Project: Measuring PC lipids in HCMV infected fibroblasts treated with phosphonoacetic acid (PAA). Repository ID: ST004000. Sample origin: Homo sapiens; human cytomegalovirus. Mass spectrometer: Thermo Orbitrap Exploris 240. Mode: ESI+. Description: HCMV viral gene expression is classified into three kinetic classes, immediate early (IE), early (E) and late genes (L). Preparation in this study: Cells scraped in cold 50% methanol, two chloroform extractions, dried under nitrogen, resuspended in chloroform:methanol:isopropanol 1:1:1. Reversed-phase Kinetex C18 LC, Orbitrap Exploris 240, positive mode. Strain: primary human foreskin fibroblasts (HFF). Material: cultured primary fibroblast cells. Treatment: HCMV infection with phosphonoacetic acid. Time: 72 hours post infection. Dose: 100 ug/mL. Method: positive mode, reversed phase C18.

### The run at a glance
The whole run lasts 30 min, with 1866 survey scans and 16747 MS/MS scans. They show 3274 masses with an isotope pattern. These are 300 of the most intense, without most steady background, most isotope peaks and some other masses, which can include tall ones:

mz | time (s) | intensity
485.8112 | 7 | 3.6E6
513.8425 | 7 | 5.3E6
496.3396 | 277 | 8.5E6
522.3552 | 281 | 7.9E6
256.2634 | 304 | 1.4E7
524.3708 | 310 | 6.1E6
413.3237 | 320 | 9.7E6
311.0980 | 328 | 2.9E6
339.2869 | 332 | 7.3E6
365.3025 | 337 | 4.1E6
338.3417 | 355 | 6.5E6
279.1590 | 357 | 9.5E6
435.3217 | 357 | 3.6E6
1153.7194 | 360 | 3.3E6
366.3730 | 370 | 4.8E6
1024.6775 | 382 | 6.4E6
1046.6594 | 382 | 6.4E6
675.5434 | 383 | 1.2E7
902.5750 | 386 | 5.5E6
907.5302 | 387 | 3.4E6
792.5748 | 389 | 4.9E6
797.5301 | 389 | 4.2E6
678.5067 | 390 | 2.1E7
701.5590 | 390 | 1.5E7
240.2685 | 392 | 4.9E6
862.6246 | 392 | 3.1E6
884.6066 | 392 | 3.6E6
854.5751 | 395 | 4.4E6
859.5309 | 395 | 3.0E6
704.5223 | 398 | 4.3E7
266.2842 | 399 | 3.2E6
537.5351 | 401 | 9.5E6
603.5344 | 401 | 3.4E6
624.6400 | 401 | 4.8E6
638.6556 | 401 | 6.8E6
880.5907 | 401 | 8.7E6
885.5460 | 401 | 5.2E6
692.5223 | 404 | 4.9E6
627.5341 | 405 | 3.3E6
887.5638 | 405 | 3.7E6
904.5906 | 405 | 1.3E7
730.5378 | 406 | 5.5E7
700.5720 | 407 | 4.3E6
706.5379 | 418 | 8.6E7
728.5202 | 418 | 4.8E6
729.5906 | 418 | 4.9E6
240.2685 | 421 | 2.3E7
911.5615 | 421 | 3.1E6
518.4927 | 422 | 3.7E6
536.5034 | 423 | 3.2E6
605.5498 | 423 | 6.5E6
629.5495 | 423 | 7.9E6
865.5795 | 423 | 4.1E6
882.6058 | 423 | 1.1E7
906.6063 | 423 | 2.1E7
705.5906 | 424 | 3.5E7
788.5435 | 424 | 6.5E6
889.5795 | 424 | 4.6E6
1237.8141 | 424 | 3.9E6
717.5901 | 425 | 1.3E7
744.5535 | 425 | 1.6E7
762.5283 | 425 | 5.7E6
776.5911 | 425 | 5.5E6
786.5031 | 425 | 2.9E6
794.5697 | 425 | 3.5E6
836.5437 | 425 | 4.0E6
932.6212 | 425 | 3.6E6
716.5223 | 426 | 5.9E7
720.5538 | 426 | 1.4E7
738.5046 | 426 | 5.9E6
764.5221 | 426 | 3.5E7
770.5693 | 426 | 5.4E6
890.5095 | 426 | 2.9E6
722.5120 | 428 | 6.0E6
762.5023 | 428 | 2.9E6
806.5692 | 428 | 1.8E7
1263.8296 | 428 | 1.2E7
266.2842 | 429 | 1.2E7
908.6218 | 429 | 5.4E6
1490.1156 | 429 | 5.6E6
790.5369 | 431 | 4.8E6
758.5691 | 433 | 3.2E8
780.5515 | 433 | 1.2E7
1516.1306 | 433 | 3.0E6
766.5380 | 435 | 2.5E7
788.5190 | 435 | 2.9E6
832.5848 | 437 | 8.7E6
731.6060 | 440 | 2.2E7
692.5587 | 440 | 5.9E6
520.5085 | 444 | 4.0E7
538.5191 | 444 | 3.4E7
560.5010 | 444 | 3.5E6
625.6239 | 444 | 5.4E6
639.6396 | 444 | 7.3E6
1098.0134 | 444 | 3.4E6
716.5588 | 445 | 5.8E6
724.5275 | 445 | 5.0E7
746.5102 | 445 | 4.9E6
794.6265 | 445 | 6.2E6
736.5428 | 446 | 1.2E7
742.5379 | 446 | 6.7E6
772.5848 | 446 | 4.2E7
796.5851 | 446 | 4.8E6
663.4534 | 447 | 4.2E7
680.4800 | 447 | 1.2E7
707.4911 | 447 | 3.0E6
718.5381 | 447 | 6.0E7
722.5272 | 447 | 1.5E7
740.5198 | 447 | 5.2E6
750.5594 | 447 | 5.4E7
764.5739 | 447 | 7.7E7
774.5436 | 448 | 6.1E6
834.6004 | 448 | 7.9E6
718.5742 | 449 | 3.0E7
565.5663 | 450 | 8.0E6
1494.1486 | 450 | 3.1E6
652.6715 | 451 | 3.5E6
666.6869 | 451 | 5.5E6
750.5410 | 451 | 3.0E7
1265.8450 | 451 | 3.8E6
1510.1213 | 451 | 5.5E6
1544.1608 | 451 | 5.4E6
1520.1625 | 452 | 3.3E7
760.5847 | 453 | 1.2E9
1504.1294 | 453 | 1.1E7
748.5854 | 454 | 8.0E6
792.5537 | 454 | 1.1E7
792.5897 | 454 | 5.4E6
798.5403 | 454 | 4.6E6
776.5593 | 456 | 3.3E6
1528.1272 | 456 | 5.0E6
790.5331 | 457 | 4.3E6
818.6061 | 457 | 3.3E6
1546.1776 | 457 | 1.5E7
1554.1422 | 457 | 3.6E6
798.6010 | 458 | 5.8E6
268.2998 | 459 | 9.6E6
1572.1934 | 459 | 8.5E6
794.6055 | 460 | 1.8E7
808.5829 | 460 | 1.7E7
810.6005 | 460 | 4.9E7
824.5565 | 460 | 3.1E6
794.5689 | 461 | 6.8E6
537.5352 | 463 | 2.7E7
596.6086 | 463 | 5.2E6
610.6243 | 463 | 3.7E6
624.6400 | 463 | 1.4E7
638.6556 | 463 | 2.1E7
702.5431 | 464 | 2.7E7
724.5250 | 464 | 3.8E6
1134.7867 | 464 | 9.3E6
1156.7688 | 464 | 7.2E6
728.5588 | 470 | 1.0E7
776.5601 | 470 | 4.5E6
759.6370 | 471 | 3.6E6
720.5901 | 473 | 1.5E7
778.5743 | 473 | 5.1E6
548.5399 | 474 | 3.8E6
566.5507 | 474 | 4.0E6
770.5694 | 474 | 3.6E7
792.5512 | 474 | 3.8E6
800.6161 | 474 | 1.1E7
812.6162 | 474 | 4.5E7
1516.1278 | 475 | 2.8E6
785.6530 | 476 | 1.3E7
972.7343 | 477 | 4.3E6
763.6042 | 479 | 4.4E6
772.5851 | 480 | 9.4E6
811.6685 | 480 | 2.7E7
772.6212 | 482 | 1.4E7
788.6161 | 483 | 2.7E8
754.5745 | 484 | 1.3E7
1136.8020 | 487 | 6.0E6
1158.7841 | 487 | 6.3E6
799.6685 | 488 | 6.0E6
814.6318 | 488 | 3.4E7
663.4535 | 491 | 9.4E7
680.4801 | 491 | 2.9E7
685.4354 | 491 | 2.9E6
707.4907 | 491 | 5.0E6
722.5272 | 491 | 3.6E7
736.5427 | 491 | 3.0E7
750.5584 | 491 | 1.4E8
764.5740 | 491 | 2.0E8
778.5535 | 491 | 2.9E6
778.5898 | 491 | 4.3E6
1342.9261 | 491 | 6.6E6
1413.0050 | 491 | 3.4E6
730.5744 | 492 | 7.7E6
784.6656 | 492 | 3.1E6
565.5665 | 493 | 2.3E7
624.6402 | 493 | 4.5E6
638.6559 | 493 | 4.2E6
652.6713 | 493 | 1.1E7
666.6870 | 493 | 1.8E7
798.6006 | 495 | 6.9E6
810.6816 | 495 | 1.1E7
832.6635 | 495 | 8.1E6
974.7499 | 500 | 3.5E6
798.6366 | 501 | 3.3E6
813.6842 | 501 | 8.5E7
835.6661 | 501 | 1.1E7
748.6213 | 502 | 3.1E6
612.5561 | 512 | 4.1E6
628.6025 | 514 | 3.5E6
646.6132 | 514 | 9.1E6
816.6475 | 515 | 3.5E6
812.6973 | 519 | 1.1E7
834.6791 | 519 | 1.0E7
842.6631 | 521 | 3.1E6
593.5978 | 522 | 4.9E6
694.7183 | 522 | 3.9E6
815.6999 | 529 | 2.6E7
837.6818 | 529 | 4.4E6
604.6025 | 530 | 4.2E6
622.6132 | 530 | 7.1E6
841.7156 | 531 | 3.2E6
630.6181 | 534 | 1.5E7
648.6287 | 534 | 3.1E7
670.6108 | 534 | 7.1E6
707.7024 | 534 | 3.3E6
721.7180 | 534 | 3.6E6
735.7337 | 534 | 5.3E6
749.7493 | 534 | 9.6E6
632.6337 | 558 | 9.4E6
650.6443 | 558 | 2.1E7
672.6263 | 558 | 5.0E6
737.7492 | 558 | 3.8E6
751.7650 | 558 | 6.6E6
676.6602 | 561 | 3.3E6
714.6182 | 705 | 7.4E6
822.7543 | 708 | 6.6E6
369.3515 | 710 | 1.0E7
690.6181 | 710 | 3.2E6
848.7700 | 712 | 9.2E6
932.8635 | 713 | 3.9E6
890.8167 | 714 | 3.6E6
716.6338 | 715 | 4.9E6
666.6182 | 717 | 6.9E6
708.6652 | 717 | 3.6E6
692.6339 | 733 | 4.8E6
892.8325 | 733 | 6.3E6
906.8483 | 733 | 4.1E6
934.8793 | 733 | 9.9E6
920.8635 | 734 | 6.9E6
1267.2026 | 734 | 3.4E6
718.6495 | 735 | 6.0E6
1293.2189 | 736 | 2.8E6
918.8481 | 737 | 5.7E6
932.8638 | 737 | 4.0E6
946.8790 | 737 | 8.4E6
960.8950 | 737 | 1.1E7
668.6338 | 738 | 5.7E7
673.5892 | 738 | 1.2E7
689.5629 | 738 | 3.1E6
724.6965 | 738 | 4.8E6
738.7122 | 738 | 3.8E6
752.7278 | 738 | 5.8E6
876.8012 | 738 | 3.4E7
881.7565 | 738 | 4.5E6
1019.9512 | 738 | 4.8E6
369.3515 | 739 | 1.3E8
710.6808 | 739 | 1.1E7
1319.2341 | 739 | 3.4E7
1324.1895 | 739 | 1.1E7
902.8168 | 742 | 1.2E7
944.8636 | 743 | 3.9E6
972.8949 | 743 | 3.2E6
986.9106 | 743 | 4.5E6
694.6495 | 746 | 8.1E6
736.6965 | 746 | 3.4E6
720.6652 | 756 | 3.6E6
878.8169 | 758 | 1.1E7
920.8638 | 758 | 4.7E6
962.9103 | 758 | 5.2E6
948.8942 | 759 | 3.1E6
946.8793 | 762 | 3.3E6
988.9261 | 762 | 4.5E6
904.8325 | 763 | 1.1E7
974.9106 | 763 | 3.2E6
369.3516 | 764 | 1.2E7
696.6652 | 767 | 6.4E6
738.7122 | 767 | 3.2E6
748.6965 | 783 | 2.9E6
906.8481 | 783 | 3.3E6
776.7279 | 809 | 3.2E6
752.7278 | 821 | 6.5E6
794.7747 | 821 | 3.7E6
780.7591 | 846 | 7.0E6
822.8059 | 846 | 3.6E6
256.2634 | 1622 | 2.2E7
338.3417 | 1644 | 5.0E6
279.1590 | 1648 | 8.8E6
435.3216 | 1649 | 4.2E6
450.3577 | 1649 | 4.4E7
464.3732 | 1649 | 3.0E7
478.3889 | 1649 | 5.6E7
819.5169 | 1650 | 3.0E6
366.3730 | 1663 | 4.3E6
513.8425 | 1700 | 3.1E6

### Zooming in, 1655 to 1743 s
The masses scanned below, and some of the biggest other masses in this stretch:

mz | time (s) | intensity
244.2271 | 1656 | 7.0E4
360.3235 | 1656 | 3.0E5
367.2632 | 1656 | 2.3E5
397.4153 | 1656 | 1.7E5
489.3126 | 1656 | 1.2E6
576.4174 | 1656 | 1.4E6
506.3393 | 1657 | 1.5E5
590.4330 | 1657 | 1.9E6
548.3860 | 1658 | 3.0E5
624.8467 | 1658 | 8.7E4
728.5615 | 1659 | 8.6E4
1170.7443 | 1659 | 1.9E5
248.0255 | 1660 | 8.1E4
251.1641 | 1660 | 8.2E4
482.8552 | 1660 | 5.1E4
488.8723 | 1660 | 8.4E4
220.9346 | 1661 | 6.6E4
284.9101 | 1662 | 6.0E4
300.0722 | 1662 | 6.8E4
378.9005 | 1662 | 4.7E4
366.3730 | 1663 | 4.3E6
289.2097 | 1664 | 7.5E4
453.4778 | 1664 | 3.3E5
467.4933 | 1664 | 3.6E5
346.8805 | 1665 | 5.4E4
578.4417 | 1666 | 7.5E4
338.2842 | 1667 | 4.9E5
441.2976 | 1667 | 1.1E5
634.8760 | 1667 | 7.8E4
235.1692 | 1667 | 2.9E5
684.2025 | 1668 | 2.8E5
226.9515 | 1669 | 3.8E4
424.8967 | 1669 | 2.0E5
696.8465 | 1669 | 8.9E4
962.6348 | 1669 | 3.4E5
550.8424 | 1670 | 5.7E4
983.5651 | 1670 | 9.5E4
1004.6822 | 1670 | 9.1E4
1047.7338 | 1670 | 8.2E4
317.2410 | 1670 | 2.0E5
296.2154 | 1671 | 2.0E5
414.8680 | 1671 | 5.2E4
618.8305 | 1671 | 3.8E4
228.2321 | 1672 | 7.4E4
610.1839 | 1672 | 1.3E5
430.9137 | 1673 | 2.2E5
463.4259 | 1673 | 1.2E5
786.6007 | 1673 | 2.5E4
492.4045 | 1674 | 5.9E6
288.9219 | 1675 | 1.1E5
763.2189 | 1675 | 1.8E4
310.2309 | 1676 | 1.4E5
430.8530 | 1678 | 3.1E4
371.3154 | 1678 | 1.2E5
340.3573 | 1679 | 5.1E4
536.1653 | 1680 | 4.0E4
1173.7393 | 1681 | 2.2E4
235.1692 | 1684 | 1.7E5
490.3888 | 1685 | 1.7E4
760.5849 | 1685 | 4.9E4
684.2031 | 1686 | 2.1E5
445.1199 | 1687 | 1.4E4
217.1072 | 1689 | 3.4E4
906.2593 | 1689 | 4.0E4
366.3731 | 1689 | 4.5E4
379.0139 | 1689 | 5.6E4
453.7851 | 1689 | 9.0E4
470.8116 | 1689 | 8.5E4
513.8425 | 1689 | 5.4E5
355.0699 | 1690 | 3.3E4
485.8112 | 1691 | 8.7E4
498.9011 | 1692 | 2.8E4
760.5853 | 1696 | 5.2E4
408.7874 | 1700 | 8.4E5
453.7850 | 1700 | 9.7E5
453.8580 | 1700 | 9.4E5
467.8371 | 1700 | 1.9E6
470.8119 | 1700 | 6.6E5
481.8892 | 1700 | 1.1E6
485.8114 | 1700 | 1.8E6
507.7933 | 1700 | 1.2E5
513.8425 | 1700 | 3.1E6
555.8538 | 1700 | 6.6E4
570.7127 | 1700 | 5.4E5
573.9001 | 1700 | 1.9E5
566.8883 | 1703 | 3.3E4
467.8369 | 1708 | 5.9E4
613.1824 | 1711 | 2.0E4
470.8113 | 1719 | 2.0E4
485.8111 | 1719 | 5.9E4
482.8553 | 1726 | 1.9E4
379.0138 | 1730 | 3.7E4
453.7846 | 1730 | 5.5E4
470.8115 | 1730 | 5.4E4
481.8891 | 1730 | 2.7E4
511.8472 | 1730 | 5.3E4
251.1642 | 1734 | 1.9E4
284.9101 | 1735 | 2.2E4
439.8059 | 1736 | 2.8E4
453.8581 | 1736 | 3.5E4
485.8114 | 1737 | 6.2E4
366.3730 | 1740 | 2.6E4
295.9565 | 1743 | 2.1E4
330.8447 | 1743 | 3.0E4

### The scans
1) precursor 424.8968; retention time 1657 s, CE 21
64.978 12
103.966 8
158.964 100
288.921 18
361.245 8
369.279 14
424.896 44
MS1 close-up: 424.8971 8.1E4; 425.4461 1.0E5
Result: Reads as inorganic or metal-containing ion. Estimated probability 0.80. The spectrum may be mixed.

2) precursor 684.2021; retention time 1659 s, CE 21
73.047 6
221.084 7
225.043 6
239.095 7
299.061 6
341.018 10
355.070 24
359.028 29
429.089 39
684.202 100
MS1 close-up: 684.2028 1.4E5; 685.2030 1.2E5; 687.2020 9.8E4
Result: Reads as siloxane background ion. Estimated probability 0.95.

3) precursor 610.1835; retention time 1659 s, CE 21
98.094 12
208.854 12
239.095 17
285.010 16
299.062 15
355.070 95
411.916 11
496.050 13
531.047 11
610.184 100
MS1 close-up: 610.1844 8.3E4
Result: Reads as siloxane background ion. A better scan would help confirm this. Estimated probability 0.93.

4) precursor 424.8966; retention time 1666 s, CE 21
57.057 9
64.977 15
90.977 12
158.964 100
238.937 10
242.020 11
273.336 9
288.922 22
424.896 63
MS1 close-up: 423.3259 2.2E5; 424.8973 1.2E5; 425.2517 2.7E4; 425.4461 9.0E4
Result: Reads as inorganic or metal-containing ion. Estimated probability 0.80.

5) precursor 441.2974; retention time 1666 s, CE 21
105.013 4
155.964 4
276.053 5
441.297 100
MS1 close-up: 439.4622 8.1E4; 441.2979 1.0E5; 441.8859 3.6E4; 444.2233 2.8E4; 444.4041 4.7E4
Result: Best ion formula, uncertain: C26H42NaO4+. This ion alone may not settle the call.

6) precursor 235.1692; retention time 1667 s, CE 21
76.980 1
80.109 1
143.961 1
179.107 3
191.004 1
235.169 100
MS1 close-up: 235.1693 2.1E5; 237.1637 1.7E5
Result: Best ion formula, uncertain: C15H23O2+.

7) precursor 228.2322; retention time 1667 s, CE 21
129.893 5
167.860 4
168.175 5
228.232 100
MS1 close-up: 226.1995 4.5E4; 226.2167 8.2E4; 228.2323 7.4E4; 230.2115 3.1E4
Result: Likely formula C14H29NO ([M+H]+, ion C14H30NO+).

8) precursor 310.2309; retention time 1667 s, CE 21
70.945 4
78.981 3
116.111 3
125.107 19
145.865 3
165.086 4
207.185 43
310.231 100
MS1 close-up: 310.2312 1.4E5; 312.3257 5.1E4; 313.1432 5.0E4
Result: Tentatively N,N'-dicyclohexylthiomorpholine-4-carboximidamide, C1CCC(N=C(NC2CCCCC2)N2CCSCC2)CC1 (C17H31N3S, [M+H]+). A better scan would help confirm this. Estimated probability 0.52.
Candidates for C17H31N3S [M+H]+, with the chance of each:
- N,N'-dicyclohexylthiomorpholine-4-carboximidamide, C1CCC(N=C(NC2CCCCC2)N2CCSCC2)CC1: 0.52
- none of these: 0.48
Assigned peaks:
- 125.107 = C7H13N2+ (C10H19NS lost)
- 207.185 = C13H23N2+ (C4H9NS lost)
- 310.231 = C17H32N3S+ (precursor)

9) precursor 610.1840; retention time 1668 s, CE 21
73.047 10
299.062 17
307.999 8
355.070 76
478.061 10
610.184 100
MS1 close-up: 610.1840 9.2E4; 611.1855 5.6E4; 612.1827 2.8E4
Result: Reads as siloxane background ion. A better scan would help confirm this. Estimated probability 0.93.

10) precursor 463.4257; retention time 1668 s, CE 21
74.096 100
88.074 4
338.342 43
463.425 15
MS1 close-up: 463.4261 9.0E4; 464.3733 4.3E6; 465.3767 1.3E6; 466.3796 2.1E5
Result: Best ion formula, uncertain: C29H55N2O2+. Estimated probability 0.89.
Assigned peaks:
- 74.096 = C4H12N+
- 338.342 = C22H44NO+ (C7H11NO lost)
- 463.425 = C29H55N2O2+ (precursor)

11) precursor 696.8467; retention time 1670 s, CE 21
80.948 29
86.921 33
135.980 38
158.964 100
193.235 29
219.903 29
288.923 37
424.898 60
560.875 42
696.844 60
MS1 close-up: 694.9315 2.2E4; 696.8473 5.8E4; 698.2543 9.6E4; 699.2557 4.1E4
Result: Reads as inorganic or metal-containing ion. Estimated probability 0.65.

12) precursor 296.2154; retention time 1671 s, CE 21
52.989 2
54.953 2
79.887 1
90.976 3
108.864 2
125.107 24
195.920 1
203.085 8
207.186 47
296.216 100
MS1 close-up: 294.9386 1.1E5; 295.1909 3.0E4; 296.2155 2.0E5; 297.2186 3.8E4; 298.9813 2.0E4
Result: Tentative formulas, best first: C16H30N3S+ 0.36.

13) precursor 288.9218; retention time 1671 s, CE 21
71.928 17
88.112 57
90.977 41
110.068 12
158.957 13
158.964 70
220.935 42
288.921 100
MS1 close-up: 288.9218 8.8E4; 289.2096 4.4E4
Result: Reads as inorganic or metal-containing ion. Estimated probability 0.80.

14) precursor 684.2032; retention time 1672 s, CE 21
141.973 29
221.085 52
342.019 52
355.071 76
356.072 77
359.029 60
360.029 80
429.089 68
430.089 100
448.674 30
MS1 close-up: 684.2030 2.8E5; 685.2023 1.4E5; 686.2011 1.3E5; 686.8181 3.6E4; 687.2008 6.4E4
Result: Reads as siloxane background ion. Estimated probability 0.95.

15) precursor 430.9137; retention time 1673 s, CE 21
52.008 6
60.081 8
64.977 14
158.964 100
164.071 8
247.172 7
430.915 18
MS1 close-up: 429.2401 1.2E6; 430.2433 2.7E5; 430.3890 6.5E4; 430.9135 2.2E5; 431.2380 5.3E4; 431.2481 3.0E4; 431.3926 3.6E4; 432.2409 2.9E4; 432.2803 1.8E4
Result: Reads as salt cluster ion. A better scan would help confirm this. Estimated probability 0.78. The spectrum may be mixed.

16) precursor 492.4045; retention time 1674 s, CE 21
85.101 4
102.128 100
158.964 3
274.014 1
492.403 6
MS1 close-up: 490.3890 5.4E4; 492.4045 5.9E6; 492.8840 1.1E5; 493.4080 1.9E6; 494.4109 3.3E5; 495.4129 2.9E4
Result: Tentatively CCCCCCNC(=O)CCC(C)C1CCC2C3C(O)CC4CC(O)CCC4(C)C3CC(O)C12C or a related isomer (C30H53NO4, [M+H]+). Estimated probability 0.62.
Candidates for C30H53NO4 [M+H]+, with the chance of each:
- CCCCCCNC(=O)CCC(C)C1CCC2C3C(O)CC4CC(O)CCC4(C)C3CC(O)C12C: 0.24
- CCCCCCNC(=O)CCC(C)C1CCC2C3C(O)C(O)C4CC(O)CCC4(C)C3CCC12C (in silico): 0.04
- none of these: 0.72
Assigned peaks:
- 85.101 = C6H13+
- 102.128 = C6H16N+
- 492.403 = C30H54NO4+ (precursor)

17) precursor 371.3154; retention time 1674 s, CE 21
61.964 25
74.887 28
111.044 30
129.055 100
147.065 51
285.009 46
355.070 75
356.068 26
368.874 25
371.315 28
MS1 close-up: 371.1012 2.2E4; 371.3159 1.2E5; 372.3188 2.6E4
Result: Best ion formula, uncertain: C22H43O4+. Much of the strong signal is not assigned to this ion.

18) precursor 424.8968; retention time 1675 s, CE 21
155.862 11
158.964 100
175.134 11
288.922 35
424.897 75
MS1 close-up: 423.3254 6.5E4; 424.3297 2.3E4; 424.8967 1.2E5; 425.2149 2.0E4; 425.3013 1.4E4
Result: Reads as inorganic or metal-containing ion. Estimated probability 0.65.

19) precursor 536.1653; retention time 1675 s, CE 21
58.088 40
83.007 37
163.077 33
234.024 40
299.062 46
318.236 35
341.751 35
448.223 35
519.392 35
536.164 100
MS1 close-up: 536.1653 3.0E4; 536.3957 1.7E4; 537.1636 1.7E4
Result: Reads as siloxane background ion. A better scan would help confirm this. Estimated probability 0.93.

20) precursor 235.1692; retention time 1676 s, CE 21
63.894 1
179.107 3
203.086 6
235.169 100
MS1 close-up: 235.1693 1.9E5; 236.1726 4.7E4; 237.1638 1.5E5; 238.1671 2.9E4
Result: Best ion formula, uncertain: C15H23O2+. A better scan would help confirm this.

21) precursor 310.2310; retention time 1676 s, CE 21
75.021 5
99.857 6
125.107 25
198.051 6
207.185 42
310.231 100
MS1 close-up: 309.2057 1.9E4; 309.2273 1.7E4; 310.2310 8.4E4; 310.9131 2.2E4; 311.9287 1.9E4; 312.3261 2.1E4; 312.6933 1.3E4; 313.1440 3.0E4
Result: Tentatively N,N'-dicyclohexylthiomorpholine-4-carboximidamide, C1CCC(N=C(NC2CCCCC2)N2CCSCC2)CC1 (C17H31N3S, [M+H]+). A better scan would help confirm this. Estimated probability 0.52.
Candidates for C17H31N3S [M+H]+, with the chance of each:
- N,N'-dicyclohexylthiomorpholine-4-carboximidamide, C1CCC(N=C(NC2CCCCC2)N2CCSCC2)CC1: 0.52
- none of these: 0.48
Assigned peaks:
- 125.107 = C7H13N2+ (C10H19NS lost)
- 207.185 = C13H23N2+ (C4H9NS lost)
- 310.231 = C17H32N3S+ (precursor)

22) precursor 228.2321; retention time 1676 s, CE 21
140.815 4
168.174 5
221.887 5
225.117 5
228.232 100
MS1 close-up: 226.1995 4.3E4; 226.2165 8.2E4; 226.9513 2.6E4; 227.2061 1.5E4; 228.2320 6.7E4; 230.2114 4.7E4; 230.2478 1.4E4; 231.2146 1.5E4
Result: Best ion formula, uncertain: C14H30NO+.

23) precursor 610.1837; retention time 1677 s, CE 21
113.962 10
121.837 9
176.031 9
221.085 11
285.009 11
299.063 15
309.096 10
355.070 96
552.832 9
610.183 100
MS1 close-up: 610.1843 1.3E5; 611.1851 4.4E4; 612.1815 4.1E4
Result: Reads as siloxane background ion. A better scan would help confirm this. Estimated probability 0.93.

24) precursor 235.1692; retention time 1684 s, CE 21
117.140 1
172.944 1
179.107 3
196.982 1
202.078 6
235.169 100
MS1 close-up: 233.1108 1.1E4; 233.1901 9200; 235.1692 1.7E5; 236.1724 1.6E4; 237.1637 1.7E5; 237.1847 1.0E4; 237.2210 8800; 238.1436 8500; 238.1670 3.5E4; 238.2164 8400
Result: Best ion formula, uncertain: C15H23O2+.

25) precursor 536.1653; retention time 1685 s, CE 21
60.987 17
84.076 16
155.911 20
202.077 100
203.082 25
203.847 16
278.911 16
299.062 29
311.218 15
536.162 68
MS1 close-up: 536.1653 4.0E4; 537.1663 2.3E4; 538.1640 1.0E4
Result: Reads as siloxane background ion. A better scan would help confirm this. Estimated probability 0.93.

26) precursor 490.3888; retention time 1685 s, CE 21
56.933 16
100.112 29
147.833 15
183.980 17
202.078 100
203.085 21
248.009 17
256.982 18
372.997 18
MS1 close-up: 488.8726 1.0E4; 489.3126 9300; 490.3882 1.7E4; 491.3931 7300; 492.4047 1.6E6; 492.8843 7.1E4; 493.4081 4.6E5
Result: Best ion formula, uncertain: C30H52NO4+.

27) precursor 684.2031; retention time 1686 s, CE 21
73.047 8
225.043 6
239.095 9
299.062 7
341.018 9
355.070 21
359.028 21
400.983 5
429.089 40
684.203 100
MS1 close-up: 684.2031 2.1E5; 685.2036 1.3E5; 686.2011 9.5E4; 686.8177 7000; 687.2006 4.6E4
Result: Reads as siloxane background ion. Estimated probability 0.95.

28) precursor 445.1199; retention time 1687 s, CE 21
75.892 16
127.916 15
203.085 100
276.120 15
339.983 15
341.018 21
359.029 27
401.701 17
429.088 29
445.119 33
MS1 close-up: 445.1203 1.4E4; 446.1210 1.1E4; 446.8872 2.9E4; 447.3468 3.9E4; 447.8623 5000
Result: Reads as siloxane background ion. Estimated probability 0.95.

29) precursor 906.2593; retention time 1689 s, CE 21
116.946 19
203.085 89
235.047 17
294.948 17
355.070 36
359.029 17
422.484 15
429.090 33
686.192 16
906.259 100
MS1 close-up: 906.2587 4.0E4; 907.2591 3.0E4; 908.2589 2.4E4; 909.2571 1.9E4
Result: Reads as siloxane background ion. Estimated probability 0.95.

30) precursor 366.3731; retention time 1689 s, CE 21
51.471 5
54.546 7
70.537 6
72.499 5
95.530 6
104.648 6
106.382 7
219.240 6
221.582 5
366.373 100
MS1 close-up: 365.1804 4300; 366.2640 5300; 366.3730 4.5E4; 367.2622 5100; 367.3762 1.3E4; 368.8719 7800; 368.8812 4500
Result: Best ion formula, uncertain: C24H48NO+. A better scan would help confirm this.

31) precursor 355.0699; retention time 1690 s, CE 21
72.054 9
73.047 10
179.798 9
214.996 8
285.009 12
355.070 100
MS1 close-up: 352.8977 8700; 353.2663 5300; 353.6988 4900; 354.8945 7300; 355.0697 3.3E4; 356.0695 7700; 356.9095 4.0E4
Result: Reads as siloxane background ion. A better scan would help confirm this. Estimated probability 0.93.

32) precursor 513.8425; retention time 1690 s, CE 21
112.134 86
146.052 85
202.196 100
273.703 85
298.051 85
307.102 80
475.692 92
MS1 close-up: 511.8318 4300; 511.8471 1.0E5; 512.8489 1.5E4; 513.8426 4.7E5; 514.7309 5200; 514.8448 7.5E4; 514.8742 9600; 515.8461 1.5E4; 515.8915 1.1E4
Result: Reads as inorganic or metal-containing ion. A better scan would help confirm this. Estimated probability 0.78.

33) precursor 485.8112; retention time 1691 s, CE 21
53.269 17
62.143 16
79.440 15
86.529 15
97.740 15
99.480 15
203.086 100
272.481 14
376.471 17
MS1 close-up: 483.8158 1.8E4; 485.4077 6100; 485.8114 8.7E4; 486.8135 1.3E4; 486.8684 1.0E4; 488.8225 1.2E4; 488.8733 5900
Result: Reads as inorganic or metal-containing ion. A better scan would help confirm this. Estimated probability 0.78.

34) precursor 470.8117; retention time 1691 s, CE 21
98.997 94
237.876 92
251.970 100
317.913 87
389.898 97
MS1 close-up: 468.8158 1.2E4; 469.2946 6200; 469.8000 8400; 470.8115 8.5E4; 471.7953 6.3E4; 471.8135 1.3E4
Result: Reads as inorganic or metal-containing ion. Estimated probability 0.65.

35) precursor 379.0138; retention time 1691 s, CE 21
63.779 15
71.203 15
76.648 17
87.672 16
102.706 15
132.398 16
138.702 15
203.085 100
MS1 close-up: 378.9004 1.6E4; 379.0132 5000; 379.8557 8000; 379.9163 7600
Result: Reads as inorganic or metal-containing ion. A better scan would help confirm this. Estimated probability 0.78. The spectrum may be mixed.

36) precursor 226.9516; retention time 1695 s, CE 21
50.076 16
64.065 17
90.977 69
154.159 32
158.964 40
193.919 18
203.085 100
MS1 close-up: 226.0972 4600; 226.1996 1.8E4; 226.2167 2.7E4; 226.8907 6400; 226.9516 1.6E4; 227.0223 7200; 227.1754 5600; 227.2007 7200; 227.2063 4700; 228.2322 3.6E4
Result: Reads as salt cluster ion. A better scan would help confirm this. Estimated probability 0.95. The spectrum may be mixed.

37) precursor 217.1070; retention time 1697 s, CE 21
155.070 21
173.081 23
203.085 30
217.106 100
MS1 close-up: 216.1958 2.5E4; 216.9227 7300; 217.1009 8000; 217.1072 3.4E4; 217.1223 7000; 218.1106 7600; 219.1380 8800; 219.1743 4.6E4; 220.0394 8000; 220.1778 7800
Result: Best ion formula, uncertain: C10H17O5+. A better scan would help confirm this. Estimated probability 0.82.
Candidates for C10H16O5 [M+H]+, with the chance of each:
- Lactone G (AA-DEG), O=C1CCCCC(=O)OCCOCCO1: 0.10
- none of these: 0.90
Assigned peaks:
- 155.070 = C8H11O3+ (C2H6O2 lost)
- 173.081 = C8H13O4+ (C2H4O lost)
- 217.106 = C10H17O5+ (precursor)

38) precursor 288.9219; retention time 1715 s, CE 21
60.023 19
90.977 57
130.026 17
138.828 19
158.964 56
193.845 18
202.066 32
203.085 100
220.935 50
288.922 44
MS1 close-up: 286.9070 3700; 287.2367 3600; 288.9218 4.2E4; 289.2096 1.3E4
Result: Reads as inorganic or metal-containing ion. Estimated probability 0.80.

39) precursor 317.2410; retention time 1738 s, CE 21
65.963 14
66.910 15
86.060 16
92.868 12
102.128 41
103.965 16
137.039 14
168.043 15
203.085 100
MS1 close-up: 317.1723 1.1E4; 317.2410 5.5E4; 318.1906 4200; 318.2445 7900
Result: No confident match or formula.

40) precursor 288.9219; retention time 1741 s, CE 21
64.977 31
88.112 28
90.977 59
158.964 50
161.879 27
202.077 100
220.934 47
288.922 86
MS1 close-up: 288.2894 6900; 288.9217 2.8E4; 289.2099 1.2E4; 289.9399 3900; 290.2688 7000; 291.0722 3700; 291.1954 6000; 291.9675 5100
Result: Reads as inorganic or metal-containing ion. Estimated probability 0.80.

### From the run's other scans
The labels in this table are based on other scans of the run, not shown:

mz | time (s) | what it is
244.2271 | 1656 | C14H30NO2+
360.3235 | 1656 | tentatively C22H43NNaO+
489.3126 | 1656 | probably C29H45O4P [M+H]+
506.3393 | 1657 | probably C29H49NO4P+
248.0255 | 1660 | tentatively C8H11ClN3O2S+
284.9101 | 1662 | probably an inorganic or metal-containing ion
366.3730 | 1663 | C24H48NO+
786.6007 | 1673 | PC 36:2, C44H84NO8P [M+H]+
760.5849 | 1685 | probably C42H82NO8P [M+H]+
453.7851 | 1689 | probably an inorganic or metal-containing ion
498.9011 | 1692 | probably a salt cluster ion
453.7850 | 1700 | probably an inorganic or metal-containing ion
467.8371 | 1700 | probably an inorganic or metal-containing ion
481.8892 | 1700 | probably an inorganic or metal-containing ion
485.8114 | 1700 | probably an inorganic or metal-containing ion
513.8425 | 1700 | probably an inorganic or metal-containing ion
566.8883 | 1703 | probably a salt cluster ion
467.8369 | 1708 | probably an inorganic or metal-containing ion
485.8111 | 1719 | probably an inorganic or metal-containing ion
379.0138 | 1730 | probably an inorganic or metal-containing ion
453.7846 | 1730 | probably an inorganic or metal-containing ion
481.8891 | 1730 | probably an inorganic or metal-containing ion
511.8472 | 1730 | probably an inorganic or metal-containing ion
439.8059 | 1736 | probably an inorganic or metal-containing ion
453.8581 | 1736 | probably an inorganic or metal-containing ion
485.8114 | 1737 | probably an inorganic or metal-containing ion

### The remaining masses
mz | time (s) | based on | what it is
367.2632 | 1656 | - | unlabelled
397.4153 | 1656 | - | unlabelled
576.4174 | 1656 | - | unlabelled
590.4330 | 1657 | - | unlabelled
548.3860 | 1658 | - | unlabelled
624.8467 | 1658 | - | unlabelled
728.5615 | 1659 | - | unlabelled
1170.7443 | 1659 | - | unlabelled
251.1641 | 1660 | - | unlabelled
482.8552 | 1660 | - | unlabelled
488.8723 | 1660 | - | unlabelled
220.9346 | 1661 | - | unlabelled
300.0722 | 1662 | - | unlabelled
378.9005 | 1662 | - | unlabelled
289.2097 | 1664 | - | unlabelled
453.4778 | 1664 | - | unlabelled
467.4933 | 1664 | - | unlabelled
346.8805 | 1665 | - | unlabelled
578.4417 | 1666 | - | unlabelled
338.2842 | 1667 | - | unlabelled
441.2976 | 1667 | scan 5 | tentatively C26H42NaO4+
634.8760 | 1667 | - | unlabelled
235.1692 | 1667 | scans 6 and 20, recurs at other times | tentatively C15H23O2+ (perhaps background, or a peak's tail)
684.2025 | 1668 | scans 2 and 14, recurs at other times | probably a siloxane background ion (perhaps background, or a peak's tail)
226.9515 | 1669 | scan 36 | probably a salt cluster ion
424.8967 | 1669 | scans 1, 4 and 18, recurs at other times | probably an inorganic or metal-containing ion (perhaps background, or a peak's tail)
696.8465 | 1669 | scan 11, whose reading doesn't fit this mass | unlabelled
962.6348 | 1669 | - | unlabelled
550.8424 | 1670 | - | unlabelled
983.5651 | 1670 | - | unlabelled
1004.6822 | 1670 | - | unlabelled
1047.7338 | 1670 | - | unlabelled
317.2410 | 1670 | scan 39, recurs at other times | unlabelled (perhaps background, or a peak's tail)
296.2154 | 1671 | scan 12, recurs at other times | unlabelled (perhaps background, or a peak's tail)
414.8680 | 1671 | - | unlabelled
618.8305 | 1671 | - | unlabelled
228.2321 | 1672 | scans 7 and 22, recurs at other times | probably C14H29NO [M+H]+ (perhaps background, or a peak's tail)
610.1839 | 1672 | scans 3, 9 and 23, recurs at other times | probably a siloxane background ion (perhaps background, or a peak's tail)
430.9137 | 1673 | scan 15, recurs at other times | probably a salt cluster ion (perhaps background, or a peak's tail)
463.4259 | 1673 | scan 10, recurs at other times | tentatively C29H55N2O2+ (perhaps background, or a peak's tail)
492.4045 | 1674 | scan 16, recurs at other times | tentatively CCCCCCNC(=O)CCC(C)C1CCC2C3C(O)CC4CC(O)CCC4(C)C3CC(O)C12C or an isomer, C30H53NO4 [M+H]+ (perhaps background, or a peak's tail)
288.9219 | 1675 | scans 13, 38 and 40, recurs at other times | probably an inorganic or metal-containing ion (perhaps background, or a peak's tail)
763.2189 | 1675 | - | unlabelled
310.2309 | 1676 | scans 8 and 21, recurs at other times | tentatively N,N'-dicyclohexylthiomorpholine-4-carboximidamide, C17H31N3S [M+H]+ (perhaps background, or a peak's tail)
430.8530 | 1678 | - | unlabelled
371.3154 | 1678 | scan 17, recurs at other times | tentatively C22H43O4+ (the spectrum may be mixed) (perhaps background, or a peak's tail)
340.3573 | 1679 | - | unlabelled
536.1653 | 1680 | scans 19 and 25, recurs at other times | probably a siloxane background ion (perhaps background, or a peak's tail)
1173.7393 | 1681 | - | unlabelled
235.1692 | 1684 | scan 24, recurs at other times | tentatively C15H23O2+ (perhaps background, or a peak's tail)
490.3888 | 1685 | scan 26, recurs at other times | tentatively C30H52NO4+ (perhaps background, or a peak's tail)
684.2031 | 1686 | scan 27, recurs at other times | probably a siloxane background ion (perhaps background, or a peak's tail)
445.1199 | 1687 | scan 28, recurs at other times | probably a siloxane background ion (perhaps background, or a peak's tail)
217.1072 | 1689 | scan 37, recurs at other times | tentatively C10H17O5+ (perhaps background, or a peak's tail)
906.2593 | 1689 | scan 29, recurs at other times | probably a siloxane background ion (perhaps background, or a peak's tail)
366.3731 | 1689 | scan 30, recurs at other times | tentatively C24H48NO+ (perhaps background, or a peak's tail)
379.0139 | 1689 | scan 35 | probably an inorganic or metal-containing ion
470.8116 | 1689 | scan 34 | probably an inorganic or metal-containing ion
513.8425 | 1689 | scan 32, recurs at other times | probably an inorganic or metal-containing ion (perhaps background, or a peak's tail)
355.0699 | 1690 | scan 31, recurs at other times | probably a siloxane background ion (perhaps background, or a peak's tail)
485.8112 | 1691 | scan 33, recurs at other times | probably an inorganic or metal-containing ion (perhaps background, or a peak's tail)
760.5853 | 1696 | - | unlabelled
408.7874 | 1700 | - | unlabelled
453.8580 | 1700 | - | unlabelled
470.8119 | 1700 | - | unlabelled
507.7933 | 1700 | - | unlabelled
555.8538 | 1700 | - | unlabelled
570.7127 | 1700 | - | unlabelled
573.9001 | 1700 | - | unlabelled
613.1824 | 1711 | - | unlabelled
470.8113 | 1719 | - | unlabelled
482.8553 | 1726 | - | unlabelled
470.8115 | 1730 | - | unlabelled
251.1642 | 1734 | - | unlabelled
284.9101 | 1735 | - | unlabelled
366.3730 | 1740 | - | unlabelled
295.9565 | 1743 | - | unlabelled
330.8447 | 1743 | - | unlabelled